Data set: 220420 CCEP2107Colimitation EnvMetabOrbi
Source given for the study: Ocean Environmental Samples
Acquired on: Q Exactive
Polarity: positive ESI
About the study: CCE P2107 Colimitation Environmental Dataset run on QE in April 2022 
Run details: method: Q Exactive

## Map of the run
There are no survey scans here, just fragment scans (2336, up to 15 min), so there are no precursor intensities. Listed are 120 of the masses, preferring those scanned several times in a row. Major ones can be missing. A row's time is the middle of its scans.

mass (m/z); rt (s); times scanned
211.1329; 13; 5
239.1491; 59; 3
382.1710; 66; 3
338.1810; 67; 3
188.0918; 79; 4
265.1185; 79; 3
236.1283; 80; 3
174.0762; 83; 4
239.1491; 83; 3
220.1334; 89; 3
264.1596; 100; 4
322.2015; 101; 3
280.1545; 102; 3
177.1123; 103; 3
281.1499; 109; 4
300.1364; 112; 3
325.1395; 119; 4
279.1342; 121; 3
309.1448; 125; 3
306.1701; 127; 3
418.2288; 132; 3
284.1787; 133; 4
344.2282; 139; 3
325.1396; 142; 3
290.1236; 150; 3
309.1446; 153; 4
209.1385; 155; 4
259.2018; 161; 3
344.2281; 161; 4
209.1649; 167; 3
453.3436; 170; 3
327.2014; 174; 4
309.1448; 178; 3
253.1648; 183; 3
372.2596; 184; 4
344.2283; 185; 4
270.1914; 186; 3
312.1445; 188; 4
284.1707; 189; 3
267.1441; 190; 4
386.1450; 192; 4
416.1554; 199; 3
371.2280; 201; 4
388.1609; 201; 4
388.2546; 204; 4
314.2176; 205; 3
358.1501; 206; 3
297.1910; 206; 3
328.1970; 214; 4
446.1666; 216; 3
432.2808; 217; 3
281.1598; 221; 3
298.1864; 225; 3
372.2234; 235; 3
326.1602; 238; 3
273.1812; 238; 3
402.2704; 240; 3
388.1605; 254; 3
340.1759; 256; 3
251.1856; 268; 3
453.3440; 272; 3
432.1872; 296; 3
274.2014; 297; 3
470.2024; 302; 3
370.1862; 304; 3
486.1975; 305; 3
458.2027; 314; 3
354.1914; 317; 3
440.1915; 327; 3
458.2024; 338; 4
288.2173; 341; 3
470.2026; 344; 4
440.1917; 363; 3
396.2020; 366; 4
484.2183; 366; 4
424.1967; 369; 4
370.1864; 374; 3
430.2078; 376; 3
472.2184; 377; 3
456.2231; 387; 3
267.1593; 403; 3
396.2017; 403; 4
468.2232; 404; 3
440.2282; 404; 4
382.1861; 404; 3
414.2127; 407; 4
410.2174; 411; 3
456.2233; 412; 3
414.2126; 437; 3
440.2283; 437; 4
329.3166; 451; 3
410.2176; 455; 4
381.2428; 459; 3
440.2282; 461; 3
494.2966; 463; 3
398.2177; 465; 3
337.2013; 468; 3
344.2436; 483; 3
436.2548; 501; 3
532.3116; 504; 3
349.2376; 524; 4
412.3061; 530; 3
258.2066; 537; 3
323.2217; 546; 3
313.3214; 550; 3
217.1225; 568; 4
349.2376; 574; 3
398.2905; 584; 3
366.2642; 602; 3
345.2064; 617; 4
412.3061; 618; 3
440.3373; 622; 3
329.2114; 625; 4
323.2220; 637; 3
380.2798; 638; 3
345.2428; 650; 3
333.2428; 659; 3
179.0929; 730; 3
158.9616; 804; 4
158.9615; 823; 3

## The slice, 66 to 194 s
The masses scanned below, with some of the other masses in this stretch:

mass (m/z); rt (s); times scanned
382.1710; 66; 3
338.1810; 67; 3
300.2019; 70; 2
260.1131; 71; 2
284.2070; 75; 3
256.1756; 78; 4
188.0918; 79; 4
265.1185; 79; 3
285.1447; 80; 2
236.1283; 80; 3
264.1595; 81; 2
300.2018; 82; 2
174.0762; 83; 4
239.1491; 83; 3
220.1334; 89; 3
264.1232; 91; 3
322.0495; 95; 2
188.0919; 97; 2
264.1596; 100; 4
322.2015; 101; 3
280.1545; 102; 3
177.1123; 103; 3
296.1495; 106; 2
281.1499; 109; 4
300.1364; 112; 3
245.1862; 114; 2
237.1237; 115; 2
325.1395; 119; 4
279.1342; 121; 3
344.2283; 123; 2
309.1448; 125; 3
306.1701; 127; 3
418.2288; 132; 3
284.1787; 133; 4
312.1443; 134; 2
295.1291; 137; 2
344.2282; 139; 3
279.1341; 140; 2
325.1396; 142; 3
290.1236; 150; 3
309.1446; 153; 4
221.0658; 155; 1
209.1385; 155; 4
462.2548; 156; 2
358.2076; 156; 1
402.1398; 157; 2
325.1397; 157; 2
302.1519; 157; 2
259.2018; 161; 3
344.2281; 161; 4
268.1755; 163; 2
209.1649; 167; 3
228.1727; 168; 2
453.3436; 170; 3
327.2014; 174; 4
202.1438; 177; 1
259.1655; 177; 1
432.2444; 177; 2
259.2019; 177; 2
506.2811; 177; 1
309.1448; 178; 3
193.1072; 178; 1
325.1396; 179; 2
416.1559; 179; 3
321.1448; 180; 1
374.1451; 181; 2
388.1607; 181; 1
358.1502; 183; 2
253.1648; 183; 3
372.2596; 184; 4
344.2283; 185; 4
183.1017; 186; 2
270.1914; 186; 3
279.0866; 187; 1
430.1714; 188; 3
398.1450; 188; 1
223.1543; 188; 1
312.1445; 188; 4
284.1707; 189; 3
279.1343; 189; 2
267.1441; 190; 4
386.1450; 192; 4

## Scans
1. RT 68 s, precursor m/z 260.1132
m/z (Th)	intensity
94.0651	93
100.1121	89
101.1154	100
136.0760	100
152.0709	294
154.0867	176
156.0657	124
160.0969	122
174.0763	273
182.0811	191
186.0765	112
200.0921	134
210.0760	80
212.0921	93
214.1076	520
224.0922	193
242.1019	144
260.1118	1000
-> C11H18NO6+; most likely C11H17NO6 as [M+H]+. No structure assigned. (p = 0.91). Likely class: Carboxylic acids and derivatives.
Peak assignments: m/z 260.1118 C11H18NO6+ (precursor); m/z 242.1019 C11H16NO5+; m/z 224.0922 C11H14NO4+; m/z 214.1076 C10H16NO4+; m/z 212.0921 C10H14NO4+; m/z 210.0760 C10H12NO4+; m/z 200.0921 C9H14NO4+; m/z 186.0765 C8H12NO4+; m/z 182.0811 C9H12NO3+; m/z 174.0763 C7H12NO4+; m/z 160.0969 C7H14NO3+; m/z 156.0657 C7H10NO3+; m/z 154.0867 C8H12NO2+; m/z 152.0709 C8H10NO2+; m/z 136.0760 C8H10NO+; m/z 100.1121 C6H14N+; m/z 94.0651 C6H8N+

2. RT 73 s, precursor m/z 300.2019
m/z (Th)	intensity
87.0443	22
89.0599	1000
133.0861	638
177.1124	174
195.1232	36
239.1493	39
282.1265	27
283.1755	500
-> [M+NH4]+ of C12H26O7: Hexaethylene glycol, OCCOCCOCCOCCOCCOCCO. (p = 0.95). Likely class: Organooxygen compounds.
Peak assignments: m/z 283.1755 C12H27O7+; m/z 133.0861 C6H13O3+; m/z 89.0599 C4H9O2+
Structure candidates for C12H26O7 [M+NH4]+, most likely first: Hexaethylene glycol, OCCOCCOCCOCCOCCOCCO (95%); none of these (5%)

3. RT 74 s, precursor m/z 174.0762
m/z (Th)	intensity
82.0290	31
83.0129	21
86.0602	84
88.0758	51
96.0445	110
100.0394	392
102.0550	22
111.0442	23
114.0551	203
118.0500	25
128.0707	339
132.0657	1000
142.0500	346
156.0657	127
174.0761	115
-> C7H12NO4+; most likely C7H11NO4 as [M+H]+. No structure assigned. (p = 0.91).
Peak assignments: m/z 174.0761 C7H12NO4+ (precursor); m/z 156.0657 C7H10NO3+; m/z 142.0500 C6H8NO3+; m/z 132.0657 C5H10NO3+; m/z 128.0707 C6H10NO2+; m/z 114.0551 C5H8NO2+; m/z 100.0394 C4H6NO2+; m/z 96.0445 C5H6NO+; m/z 88.0758 C4H10NO+; m/z 86.0602 C4H8NO+

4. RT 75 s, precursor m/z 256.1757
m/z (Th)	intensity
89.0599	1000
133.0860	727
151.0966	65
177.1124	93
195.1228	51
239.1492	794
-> [M+NH4]+ of C10H22O6: pentaethylene glycol, OCCOCCOCCOCCOCCO. (p = 0.91).
Peak assignments: m/z 239.1492 C10H23O6+; m/z 195.1228 C8H19O5+; m/z 177.1124 C8H17O4+; m/z 151.0966 C6H15O4+; m/z 133.0860 C6H13O3+; m/z 89.0599 C4H9O2+
Structure candidates for C10H22O6 [M+NH4]+, most likely first: pentaethylene glycol, OCCOCCOCCOCCOCCO (91%); none of these (9%)

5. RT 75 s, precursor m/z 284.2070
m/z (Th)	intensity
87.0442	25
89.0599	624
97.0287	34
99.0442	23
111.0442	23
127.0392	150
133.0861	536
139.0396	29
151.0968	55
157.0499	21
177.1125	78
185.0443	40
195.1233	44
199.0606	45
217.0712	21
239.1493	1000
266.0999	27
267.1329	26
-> C12H30NO6+; most likely C12H26O6 as [M+NH4]+. No structure assigned. (p = 0.90).
Peak assignments: m/z 239.1493 C10H23O6+; m/z 195.1233 C8H19O5+; m/z 151.0968 C6H15O4+; m/z 133.0861 C6H13O3+; m/z 127.0392 C6H7O3+; m/z 89.0599 C4H9O2+

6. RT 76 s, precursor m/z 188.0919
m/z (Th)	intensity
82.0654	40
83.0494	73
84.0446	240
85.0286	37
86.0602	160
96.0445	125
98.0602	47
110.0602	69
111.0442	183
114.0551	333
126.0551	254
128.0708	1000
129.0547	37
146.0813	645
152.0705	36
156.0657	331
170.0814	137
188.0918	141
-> Ion formula C8H14NO4+; adduct and structure open. (p = 1.00). Likely class: Organooxygen compounds.
Peak assignments: m/z 188.0918 C8H14NO4+ (precursor); m/z 170.0814 C8H12NO3+; m/z 156.0657 C7H10NO3+; m/z 146.0813 C6H12NO3+; m/z 128.0708 C6H10NO2+; m/z 126.0551 C6H8NO2+; m/z 114.0551 C5H8NO2+; m/z 111.0442 C6H7O2+; m/z 110.0602 C6H8NO+; m/z 98.0602 C5H8NO+; m/z 96.0445 C5H6NO+; m/z 86.0602 C4H8NO+; m/z 84.0446 C4H6NO+; m/z 83.0494 C5H7O+; m/z 82.0654 C5H8N+

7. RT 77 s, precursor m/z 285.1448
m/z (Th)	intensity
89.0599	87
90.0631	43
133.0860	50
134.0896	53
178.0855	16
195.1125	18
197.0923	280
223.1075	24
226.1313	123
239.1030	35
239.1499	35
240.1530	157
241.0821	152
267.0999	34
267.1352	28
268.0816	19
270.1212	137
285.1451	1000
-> C13H21N2O5+; most likely C13H20N2O5 as [M+H]+. No structure assigned. (p = 0.95).
Peak assignments: m/z 285.1451 C13H21N2O5+ (precursor); m/z 270.1212 C12H18N2O5+•; m/z 267.1352 C13H19N2O4+; m/z 241.0821 C10H13N2O5+; m/z 239.1030 C11H15N2O4+; m/z 226.1313 C11H18N2O3+•; m/z 223.1075 C11H15N2O3+; m/z 197.0923 C9H13N2O3+; m/z 195.1125 C10H15N2O2+; m/z 133.0860 C6H13O3+; m/z 89.0599 C4H9O2+
Structure candidates for C13H20N2O5 [M+H]+, most likely first: Palythene, CC=CNC1=C(OC)C(=NCC(=O)O)CC(O)(CO)C1 (41%); none of these (59%)

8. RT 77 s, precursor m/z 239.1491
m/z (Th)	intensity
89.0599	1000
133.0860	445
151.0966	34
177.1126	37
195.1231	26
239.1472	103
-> Ion formula C10H23O6+; adduct and structure open. (p = 1.00). Likely class: Organooxygen compounds. Possibly formed in the source.
Peak assignments: m/z 239.1472 C10H23O6+ (precursor); m/z 133.0860 C6H13O3+; m/z 89.0599 C4H9O2+

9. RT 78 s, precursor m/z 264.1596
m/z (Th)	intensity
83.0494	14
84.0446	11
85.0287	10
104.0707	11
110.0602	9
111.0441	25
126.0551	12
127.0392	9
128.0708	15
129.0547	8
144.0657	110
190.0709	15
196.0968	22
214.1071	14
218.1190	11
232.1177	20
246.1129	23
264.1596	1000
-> Ion formula C15H22NO3+; adduct and structure open. (p = 0.95).
Peak assignments: m/z 264.1596 C15H22NO3+ (precursor); m/z 196.0968 C10H14NO3+; m/z 144.0657 C6H10NO3+; m/z 129.0547 C6H9O3+; m/z 128.0708 C6H10NO2+; m/z 127.0392 C6H7O3+; m/z 126.0551 C6H8NO2+; m/z 111.0441 C6H7O2+; m/z 110.0602 C6H8NO+; m/z 104.0707 C4H10NO2+; m/z 85.0287 C4H5O2+; m/z 84.0446 C4H6NO+; m/z 83.0494 C5H7O+

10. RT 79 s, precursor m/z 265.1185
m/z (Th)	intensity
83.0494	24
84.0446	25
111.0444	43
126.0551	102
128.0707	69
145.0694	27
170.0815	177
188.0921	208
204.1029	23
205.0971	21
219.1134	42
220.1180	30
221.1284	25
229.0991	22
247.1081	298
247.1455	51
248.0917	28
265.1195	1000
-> Ion formula C13H17N2O4+; adduct and structure open. (p = 0.99).
Peak assignments: m/z 265.1195 C13H17N2O4+ (precursor); m/z 248.0917 C13H14NO4+; m/z 247.1081 C13H15N2O3+; m/z 221.1284 C12H17N2O2+; m/z 219.1134 C12H15N2O2+; m/z 205.0971 C11H13N2O2+; m/z 204.1029 C12H14NO2+; m/z 188.0921 C8H14NO4+; m/z 170.0815 C8H12NO3+; m/z 128.0707 C6H10NO2+; m/z 126.0551 C6H8NO2+; m/z 111.0444 C6H7O2+; m/z 84.0446 C4H6NO+; m/z 83.0494 C5H7O+

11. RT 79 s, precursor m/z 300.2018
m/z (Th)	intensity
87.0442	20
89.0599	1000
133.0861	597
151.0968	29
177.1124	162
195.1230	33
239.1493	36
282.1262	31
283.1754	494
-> [M+NH4]+ of C12H26O7: Hexaethylene glycol, OCCOCCOCCOCCOCCOCCO. (p = 0.95). Likely class: Organooxygen compounds.
Peak assignments: m/z 283.1754 C12H27O7+; m/z 133.0861 C6H13O3+; m/z 89.0599 C4H9O2+
Structure candidates for C12H26O7 [M+NH4]+, most likely first: Hexaethylene glycol, OCCOCCOCCOCCOCCOCCO (95%); none of these (5%)

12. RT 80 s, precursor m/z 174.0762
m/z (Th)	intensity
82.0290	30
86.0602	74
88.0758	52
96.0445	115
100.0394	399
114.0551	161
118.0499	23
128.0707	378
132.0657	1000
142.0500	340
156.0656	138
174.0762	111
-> C7H12NO4+; most likely C7H11NO4 as [M+H]+. No structure assigned. (p = 0.99).
Peak assignments: m/z 174.0762 C7H12NO4+ (precursor); m/z 156.0656 C7H10NO3+; m/z 142.0500 C6H8NO3+; m/z 132.0657 C5H10NO3+; m/z 128.0707 C6H10NO2+; m/z 114.0551 C5H8NO2+; m/z 100.0394 C4H6NO2+; m/z 96.0445 C5H6NO+; m/z 88.0758 C4H10NO+; m/z 86.0602 C4H8NO+

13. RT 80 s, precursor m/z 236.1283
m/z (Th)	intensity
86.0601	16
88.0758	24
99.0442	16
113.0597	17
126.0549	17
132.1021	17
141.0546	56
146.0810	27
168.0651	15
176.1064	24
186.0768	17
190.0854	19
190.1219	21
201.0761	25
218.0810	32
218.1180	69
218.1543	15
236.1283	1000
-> Ion formula C13H18NO3+; adduct and structure open. (p = 1.00).
Peak assignments: m/z 236.1283 C13H18NO3+ (precursor); m/z 218.1180 C13H16NO2+; m/z 190.1219 C12H16NO+; m/z 176.1064 C11H14NO+; m/z 168.0651 C8H10NO3+; m/z 146.0810 C6H12NO3+; m/z 141.0546 C7H9O3+; m/z 132.1021 C6H14NO2+; m/z 126.0549 C6H8NO2+; m/z 113.0597 C6H9O2+; m/z 99.0442 C5H7O2+; m/z 88.0758 C4H10NO+; m/z 86.0601 C4H8NO+

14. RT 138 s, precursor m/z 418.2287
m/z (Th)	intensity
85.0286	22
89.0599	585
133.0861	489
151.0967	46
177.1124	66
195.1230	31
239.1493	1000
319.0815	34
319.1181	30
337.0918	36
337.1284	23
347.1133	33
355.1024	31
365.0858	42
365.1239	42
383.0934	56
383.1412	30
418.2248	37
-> C16H36NO11+; most likely C16H32O11 as [M+NH4]+. No structure assigned. (p = 0.97).
Peak assignments: m/z 418.2248 C16H36NO11+ (precursor); m/z 239.1493 C10H23O6+; m/z 177.1124 C8H17O4+; m/z 151.0967 C6H15O4+; m/z 133.0861 C6H13O3+; m/z 89.0599 C4H9O2+
Structure candidates for C16H32O11 [M+NH4]+, most likely first: OCCOCCOCCOCCOCCOC1OC(CO)C(O)C(O)C1O (in silico) (20%); none of these (80%)

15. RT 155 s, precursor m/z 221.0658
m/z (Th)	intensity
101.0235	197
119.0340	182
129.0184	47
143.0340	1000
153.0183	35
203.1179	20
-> [M+H]+ of C8H12O7; probably dimethyl citrate, COC(=O)CC(O)(CC(=O)O)C(=O)OC or a near isomer. (p = 0.73). Likely class: Carboxylic acids and derivatives.
Peak assignments: m/z 143.0340 C6H7O4+; m/z 129.0184 C5H5O4+; m/z 119.0340 C4H7O4+; m/z 101.0235 C4H5O3+
Structure candidates for C8H12O7 [M+H]+, most likely first: dimethyl citrate, COC(=O)CC(O)(CC(=O)O)C(=O)OC (31%); Citronensauredimethylester, COC(=O)CC(O)(CC(=O)OC)C(=O)O (25%); 3-methoxy-3-methoxycarbonylpentanedioic acid, COC(=O)C(CC(=O)O)(CC(=O)O)OC (5%); none of these (39%)

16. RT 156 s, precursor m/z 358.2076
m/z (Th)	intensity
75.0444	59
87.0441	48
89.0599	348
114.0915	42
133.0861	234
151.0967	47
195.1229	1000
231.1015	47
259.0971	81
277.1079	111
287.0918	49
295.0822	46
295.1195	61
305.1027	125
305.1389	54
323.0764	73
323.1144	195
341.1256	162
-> C14H32NO9+; most likely C14H28O9 as [M+NH4]+. No structure assigned. (p = 0.95).
Peak assignments: m/z 195.1229 C8H19O5+; m/z 151.0967 C6H15O4+; m/z 133.0861 C6H13O3+; m/z 89.0599 C4H9O2+; m/z 87.0441 C4H7O2+; m/z 75.0444 C3H7O2+

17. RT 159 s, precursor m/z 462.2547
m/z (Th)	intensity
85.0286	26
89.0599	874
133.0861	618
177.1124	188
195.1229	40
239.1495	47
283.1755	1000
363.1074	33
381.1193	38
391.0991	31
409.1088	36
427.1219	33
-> C18H40NO12+; most likely C18H36O12 as [M+NH4]+. No structure assigned. (p = 0.98). Likely class: Organooxygen compounds.
Peak assignments: m/z 283.1755 C12H27O7+; m/z 239.1495 C10H23O6+; m/z 177.1124 C8H17O4+; m/z 133.0861 C6H13O3+; m/z 89.0599 C4H9O2+
Structure candidates for C18H36O12 [M+NH4]+, most likely first: OCCOCCOCCOCCOCCOCCOC1OC(CO)C(O)C(O)C1O (in silico) (20%); none of these (80%)

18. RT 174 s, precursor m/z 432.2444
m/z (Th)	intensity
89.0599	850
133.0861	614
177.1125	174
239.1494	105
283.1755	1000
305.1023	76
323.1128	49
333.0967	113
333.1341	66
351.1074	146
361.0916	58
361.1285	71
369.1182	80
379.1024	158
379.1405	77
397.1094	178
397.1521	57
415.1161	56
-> C17H38NO11+; most likely C17H34O11 as [M+NH4]+. No structure assigned. (p = 0.95).
Peak assignments: m/z 283.1755 C12H27O7+; m/z 239.1494 C10H23O6+; m/z 177.1125 C8H17O4+; m/z 133.0861 C6H13O3+; m/z 89.0599 C4H9O2+

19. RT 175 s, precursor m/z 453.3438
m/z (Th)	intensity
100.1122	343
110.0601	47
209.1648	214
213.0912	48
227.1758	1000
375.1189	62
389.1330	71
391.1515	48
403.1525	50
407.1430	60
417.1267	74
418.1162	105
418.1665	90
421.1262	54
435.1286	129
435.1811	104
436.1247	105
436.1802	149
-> Best ion formula, uncertain: C24H45N4O4+. (p = 0.74).
Peak assignments: m/z 227.1758 C12H23N2O2+; m/z 213.0912 C14H13O2+; m/z 209.1648 C12H21N2O+; m/z 110.0601 C6H8NO+; m/z 100.1122 C6H14N+

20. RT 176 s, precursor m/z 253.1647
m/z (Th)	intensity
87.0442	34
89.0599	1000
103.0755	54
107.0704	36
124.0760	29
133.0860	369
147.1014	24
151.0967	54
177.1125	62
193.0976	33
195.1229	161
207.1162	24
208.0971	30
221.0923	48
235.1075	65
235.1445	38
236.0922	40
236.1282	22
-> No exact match. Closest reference: Tetraethyleneglycol monobutyl ether, CCCCOCCOCCOCCOCCO ([M+H]+ 251.1853), shifted by +1.9793 (+O -CH2). 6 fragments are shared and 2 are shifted. Formula C11H24O6, [M+H]+. The formula is firmer than the structure.
Peak assignments: m/z 195.1229 C8H19O5+; m/z 177.1125 C8H17O4+; m/z 151.0967 C6H15O4+; m/z 147.1014 C7H15O3+; m/z 133.0860 C6H13O3+; m/z 107.0704 C4H11O3+; m/z 103.0755 C5H11O2+; m/z 89.0599 C4H9O2+; m/z 87.0442 C4H7O2+

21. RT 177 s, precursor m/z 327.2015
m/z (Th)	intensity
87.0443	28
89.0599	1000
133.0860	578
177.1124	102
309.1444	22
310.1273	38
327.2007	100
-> Ion formula C14H31O8+; adduct and structure open. (p = 1.00).
Peak assignments: m/z 327.2007 C14H31O8+ (precursor); m/z 177.1124 C8H17O4+; m/z 133.0860 C6H13O3+; m/z 89.0599 C4H9O2+

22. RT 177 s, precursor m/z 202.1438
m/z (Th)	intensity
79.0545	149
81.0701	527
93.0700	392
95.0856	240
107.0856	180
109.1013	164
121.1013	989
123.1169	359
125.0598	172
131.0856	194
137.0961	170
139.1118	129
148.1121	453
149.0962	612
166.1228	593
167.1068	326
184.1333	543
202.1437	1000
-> C10H20NO3+; most likely C10H19NO3 as [M+H]+. No structure assigned. (p = 0.93).
Peak assignments: m/z 202.1437 C10H20NO3+ (precursor); m/z 184.1333 C10H18NO2+; m/z 167.1068 C10H15O2+; m/z 166.1228 C10H16NO+; m/z 149.0962 C10H13O+; m/z 148.1121 C10H14N+; m/z 139.1118 C9H15O+; m/z 137.0961 C9H13O+; m/z 131.0856 C10H11+; m/z 125.0598 C7H9O2+; m/z 123.1169 C9H15+; m/z 121.1013 C9H13+; m/z 109.1013 C8H13+; m/z 107.0856 C8H11+; m/z 95.0856 C7H11+; m/z 93.0700 C7H9+; m/z 81.0701 C6H9+; m/z 79.0545 C6H7+

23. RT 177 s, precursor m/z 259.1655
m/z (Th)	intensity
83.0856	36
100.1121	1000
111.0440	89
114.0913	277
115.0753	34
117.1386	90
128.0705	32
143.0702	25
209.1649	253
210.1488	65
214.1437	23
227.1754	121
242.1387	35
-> Ion formula C12H23N2O4+; adduct and structure open. (p = 0.99).
Peak assignments: m/z 117.1386 C6H17N2+; m/z 114.0913 C6H12NO+; m/z 111.0440 C6H7O2+; m/z 100.1121 C6H14N+

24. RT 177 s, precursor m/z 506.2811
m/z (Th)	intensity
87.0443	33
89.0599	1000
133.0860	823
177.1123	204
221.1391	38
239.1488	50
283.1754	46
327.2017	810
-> C20H44NO13+; most likely C20H40O13 as [M+NH4]+. No structure assigned. (p = 0.96).
Peak assignments: m/z 327.2017 C14H31O8+; m/z 283.1754 C12H27O7+; m/z 239.1488 C10H23O6+; m/z 177.1123 C8H17O4+; m/z 133.0860 C6H13O3+; m/z 89.0599 C4H9O2+
Structure candidates for C20H40O13 [M+NH4]+, most likely first: OCCOCCOCCOCCOCCOCCOCCOC1OC(CO)C(O)C(O)C1O (in silico) (20%); none of these (80%)

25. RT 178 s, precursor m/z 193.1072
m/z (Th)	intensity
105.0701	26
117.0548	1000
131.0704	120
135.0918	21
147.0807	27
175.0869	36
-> C8H17O5+; most likely C8H16O5 as [M+H]+. No structure assigned. (p = 0.94).
Peak assignments: m/z 131.0704 C6H11O3+; m/z 117.0548 C5H9O3+
Structure candidates for C8H16O5 [M+H]+, most likely first: 2-(2-methoxyethoxy)ethyl 2-methoxyacetate, COCCOCCOC(=O)COC (8%); 2-(2-methoxyethoxy)ethyl 2-hydroxypropanoate, COCCOCCOC(=O)C(C)O (4%); none of these (88%)

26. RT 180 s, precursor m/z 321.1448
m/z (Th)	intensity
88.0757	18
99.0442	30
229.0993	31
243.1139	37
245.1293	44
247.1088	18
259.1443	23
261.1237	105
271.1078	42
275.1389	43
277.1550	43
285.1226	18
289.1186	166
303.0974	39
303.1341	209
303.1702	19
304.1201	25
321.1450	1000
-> Ion formula C16H21N2O5+; adduct and structure open. (p = 1.00).
Peak assignments: m/z 321.1450 C16H21N2O5+ (precursor); m/z 303.1341 C16H19N2O4+; m/z 289.1186 C15H17N2O4+; m/z 277.1550 C15H21N2O3+; m/z 275.1389 C15H19N2O3+; m/z 271.1078 C15H15N2O3+; m/z 261.1237 C14H17N2O3+; m/z 259.1443 C15H19N2O2+; m/z 247.1088 C13H15N2O3+; m/z 245.1293 C14H17N2O2+; m/z 243.1139 C14H15N2O2+; m/z 99.0442 C5H7O2+; m/z 88.0757 C4H10NO+

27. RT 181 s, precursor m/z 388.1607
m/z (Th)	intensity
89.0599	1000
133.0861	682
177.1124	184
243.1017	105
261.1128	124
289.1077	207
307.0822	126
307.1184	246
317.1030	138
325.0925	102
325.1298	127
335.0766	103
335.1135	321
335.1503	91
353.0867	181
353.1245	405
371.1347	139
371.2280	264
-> C17H26NO9+; most likely C17H22O9 as [M+NH4]+. No structure assigned. (p = 1.00).
Peak assignments: m/z 371.1347 C17H23O9+; m/z 353.1245 C17H21O8+; m/z 335.1135 C17H19O7+; m/z 325.0925 C15H17O8+; m/z 317.1030 C17H17O6+; m/z 307.1184 C16H19O6+; m/z 307.0822 C15H15O7+; m/z 289.1077 C16H17O5+; m/z 261.1128 C15H17O4+; m/z 243.1017 C15H15O3+; m/z 177.1124 C8H17O4+; m/z 133.0861 C6H13O3+; m/z 89.0599 C4H9O2+

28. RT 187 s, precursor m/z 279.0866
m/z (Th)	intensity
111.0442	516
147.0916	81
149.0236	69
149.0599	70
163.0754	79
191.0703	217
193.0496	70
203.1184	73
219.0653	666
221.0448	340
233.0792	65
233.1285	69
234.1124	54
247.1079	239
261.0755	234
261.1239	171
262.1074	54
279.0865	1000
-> Ion formula C14H15O6+; adduct and structure open. (p = 1.00).
Peak assignments: m/z 279.0865 C14H15O6+ (precursor); m/z 261.0755 C14H13O5+; m/z 221.0448 C11H9O5+; m/z 219.0653 C12H11O4+; m/z 193.0496 C10H9O4+; m/z 191.0703 C11H11O3+; m/z 163.0754 C10H11O2+; m/z 149.0599 C9H9O2+; m/z 149.0236 C8H5O3+; m/z 111.0442 C6H7O2+

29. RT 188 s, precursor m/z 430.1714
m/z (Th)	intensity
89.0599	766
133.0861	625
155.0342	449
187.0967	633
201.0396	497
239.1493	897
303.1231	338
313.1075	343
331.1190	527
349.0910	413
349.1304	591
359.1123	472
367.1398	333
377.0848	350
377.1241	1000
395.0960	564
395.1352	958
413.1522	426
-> C19H28NO10+; most likely C19H24O10 as [M+NH4]+. No structure assigned. (p = 0.98).
Peak assignments: m/z 395.1352 C19H23O9+; m/z 377.1241 C19H21O8+; m/z 367.1398 C18H23O8+; m/z 359.1123 C19H19O7+; m/z 331.1190 C18H19O6+; m/z 313.1075 C18H17O5+; m/z 303.1231 C17H19O5+; m/z 239.1493 C10H23O6+; m/z 201.0396 C8H9O6+; m/z 187.0967 C9H15O4+; m/z 155.0342 C7H7O4+; m/z 133.0861 C6H13O3+; m/z 89.0599 C4H9O2+

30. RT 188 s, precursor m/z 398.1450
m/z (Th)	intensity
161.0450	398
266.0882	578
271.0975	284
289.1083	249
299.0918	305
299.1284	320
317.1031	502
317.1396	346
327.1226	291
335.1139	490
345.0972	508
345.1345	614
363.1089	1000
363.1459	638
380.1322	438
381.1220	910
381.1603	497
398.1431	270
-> Ion formula C18H24NO9+; adduct and structure open. (p = 0.99).
Peak assignments: m/z 398.1431 C18H24NO9+ (precursor); m/z 363.1089 C18H19O8+; m/z 345.0972 C18H17O7+; m/z 335.1139 C17H19O7+; m/z 317.1031 C17H17O6+; m/z 299.0918 C17H15O5+; m/z 289.1083 C16H17O5+; m/z 271.0975 C16H15O4+; m/z 266.0882 C9H16NO8+; m/z 161.0450 C6H9O5+

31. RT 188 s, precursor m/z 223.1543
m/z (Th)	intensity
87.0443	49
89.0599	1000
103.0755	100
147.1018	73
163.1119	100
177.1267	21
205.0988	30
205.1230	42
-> C10H23O5+; most likely C10H22O5 as [M+H]+. No structure assigned. (p = 0.99). Likely class: Organooxygen compounds.
Peak assignments: m/z 147.1018 C7H15O3+; m/z 103.0755 C5H11O2+; m/z 89.0599 C4H9O2+; m/z 87.0443 C4H7O2+
Structure candidates for C10H22O5 [M+H]+, most likely first: CC(O)COC(C)COCCOCCO (in silico) (8%); 2-[2-[2-(2-hydroxyethoxy)ethoxy]propoxy]propan-1-ol, CC(CO)OCC(C)OCCOCCO (5%); CC(O)COCC(C)OCCOCCO (in silico) (4%); none of these (83%)

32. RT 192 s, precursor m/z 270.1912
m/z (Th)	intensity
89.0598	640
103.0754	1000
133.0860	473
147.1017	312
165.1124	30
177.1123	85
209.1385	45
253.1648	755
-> This mass peaks at the same time as that of scan 20, and together they fit one molecule, C11H24O6, as [M+H]+ there and [M+NH4]+ here. [M+NH4]+ of C11H24O6: 2,5,8,11,14-Pentaoxahexadecan-16-ol, COCCOCCOCCOCCOCCO. (p = 0.95). Likely class: Organooxygen compounds.
Peak assignments: m/z 253.1648 C11H25O6+; m/z 209.1385 C9H21O5+; m/z 177.1123 C8H17O4+; m/z 147.1017 C7H15O3+; m/z 133.0860 C6H13O3+; m/z 103.0754 C5H11O2+; m/z 89.0598 C4H9O2+
Structure candidates for C11H24O6 [M+NH4]+, most likely first: 2,5,8,11,14-Pentaoxahexadecan-16-ol, COCCOCCOCCOCCOCCO (95%); none of these (5%)

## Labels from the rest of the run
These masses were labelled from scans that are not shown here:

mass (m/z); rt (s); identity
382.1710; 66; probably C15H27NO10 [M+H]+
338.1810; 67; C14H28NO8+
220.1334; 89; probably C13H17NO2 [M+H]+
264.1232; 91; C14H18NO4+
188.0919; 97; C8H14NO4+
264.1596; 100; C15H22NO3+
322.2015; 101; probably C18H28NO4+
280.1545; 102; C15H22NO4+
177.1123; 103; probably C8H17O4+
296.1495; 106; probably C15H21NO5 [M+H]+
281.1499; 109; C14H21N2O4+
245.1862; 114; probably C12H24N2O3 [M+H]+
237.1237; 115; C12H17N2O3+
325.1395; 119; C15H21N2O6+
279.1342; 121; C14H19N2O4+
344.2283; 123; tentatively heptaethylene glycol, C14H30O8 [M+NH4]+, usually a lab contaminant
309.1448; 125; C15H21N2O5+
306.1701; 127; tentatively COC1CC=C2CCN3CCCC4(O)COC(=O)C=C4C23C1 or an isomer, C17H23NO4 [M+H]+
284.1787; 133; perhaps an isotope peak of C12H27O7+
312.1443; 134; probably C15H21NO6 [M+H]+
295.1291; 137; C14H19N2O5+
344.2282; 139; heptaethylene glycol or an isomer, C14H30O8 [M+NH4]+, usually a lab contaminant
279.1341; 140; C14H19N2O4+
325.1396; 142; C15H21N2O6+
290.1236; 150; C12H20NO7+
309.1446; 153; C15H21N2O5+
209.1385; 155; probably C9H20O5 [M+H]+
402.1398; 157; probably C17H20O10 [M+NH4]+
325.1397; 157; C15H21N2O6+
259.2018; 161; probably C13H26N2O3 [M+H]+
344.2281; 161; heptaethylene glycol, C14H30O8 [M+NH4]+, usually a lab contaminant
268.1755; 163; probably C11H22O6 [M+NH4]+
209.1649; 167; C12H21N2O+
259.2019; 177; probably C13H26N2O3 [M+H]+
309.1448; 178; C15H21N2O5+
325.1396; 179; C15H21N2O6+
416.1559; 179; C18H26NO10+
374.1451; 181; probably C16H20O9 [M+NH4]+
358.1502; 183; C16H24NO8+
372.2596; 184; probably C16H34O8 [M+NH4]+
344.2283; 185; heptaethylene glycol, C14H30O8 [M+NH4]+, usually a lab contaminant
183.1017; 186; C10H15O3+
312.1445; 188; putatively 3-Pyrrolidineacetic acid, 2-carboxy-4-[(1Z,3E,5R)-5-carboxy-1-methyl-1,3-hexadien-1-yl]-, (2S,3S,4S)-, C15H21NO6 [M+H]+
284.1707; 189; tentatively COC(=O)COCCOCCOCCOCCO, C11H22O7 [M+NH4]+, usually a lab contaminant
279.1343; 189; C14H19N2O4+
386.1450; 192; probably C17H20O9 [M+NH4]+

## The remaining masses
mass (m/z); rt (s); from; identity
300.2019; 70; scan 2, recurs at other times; Hexaethylene glycol, C12H26O7 [M+NH4]+, usually a lab contaminant (perhaps background, or a peak's tail)
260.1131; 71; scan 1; probably C11H17NO6 [M+H]+
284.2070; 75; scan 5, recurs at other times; probably C12H26O6 [M+NH4]+ (perhaps background, or a peak's tail)
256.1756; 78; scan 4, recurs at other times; pentaethylene glycol, C10H22O6 [M+NH4]+, usually a lab contaminant (perhaps background, or a peak's tail)
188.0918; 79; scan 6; C8H14NO4+
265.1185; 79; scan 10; C13H17N2O4+
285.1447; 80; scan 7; probably C13H20N2O5 [M+H]+
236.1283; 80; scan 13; C13H18NO3+
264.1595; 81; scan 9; C15H22NO3+
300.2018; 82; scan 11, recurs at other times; Hexaethylene glycol, C12H26O7 [M+NH4]+, usually a lab contaminant (perhaps background, or a peak's tail)
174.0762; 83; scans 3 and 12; probably C7H11NO4 [M+H]+
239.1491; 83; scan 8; C10H23O6+
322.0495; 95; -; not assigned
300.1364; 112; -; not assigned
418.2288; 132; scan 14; probably C16H32O11 [M+NH4]+
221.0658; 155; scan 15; likely dimethyl citrate or an isomer, C8H12O7 [M+H]+
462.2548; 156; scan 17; probably C18H36O12 [M+NH4]+
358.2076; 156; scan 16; probably C14H28O9 [M+NH4]+
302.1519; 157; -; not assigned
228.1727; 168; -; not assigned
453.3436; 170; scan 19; tentatively C24H45N4O4+
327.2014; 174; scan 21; C14H31O8+
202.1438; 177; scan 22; probably C10H19NO3 [M+H]+
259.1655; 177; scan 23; C12H23N2O4+
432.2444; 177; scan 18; probably C17H34O11 [M+NH4]+
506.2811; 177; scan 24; probably C20H40O13 [M+NH4]+
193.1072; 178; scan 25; probably C8H16O5 [M+H]+
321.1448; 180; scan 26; C16H21N2O5+
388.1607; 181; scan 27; probably C17H22O9 [M+NH4]+
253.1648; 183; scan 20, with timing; probably [M+H]+ of the molecule that gives 270.1914 (2,5,8,11,14-Pentaoxahexadecan-16-ol), usually a lab contaminant
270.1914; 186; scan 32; 2,5,8,11,14-Pentaoxahexadecan-16-ol, C11H24O6 [M+NH4]+, usually a lab contaminant
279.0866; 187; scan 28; C14H15O6+
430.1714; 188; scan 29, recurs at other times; probably C19H24O10 [M+NH4]+ (perhaps background, or a peak's tail)
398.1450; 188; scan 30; C18H24NO9+
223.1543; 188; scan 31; probably C10H22O5 [M+H]+
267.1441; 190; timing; probably [M+H]+ of the molecule that gives 284.1707 (tentatively COC(=O)COCCOCCOCCOCCO), usually a lab contaminant

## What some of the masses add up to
- At 186 s, 2 masses probably come from one molecule, 2,5,8,11,14-Pentaoxahexadecan-16-ol (C11H24O6), usually a lab contaminant: 270.1914 [M+NH4]+ and 253.1648 [M+H]+.
- At 189 s, 2 masses probably come from one molecule, tentatively COC(=O)COCCOCCOCCOCCO (C11H22O7), usually a lab contaminant: 284.1707 [M+NH4]+ and 267.1441 [M+H]+.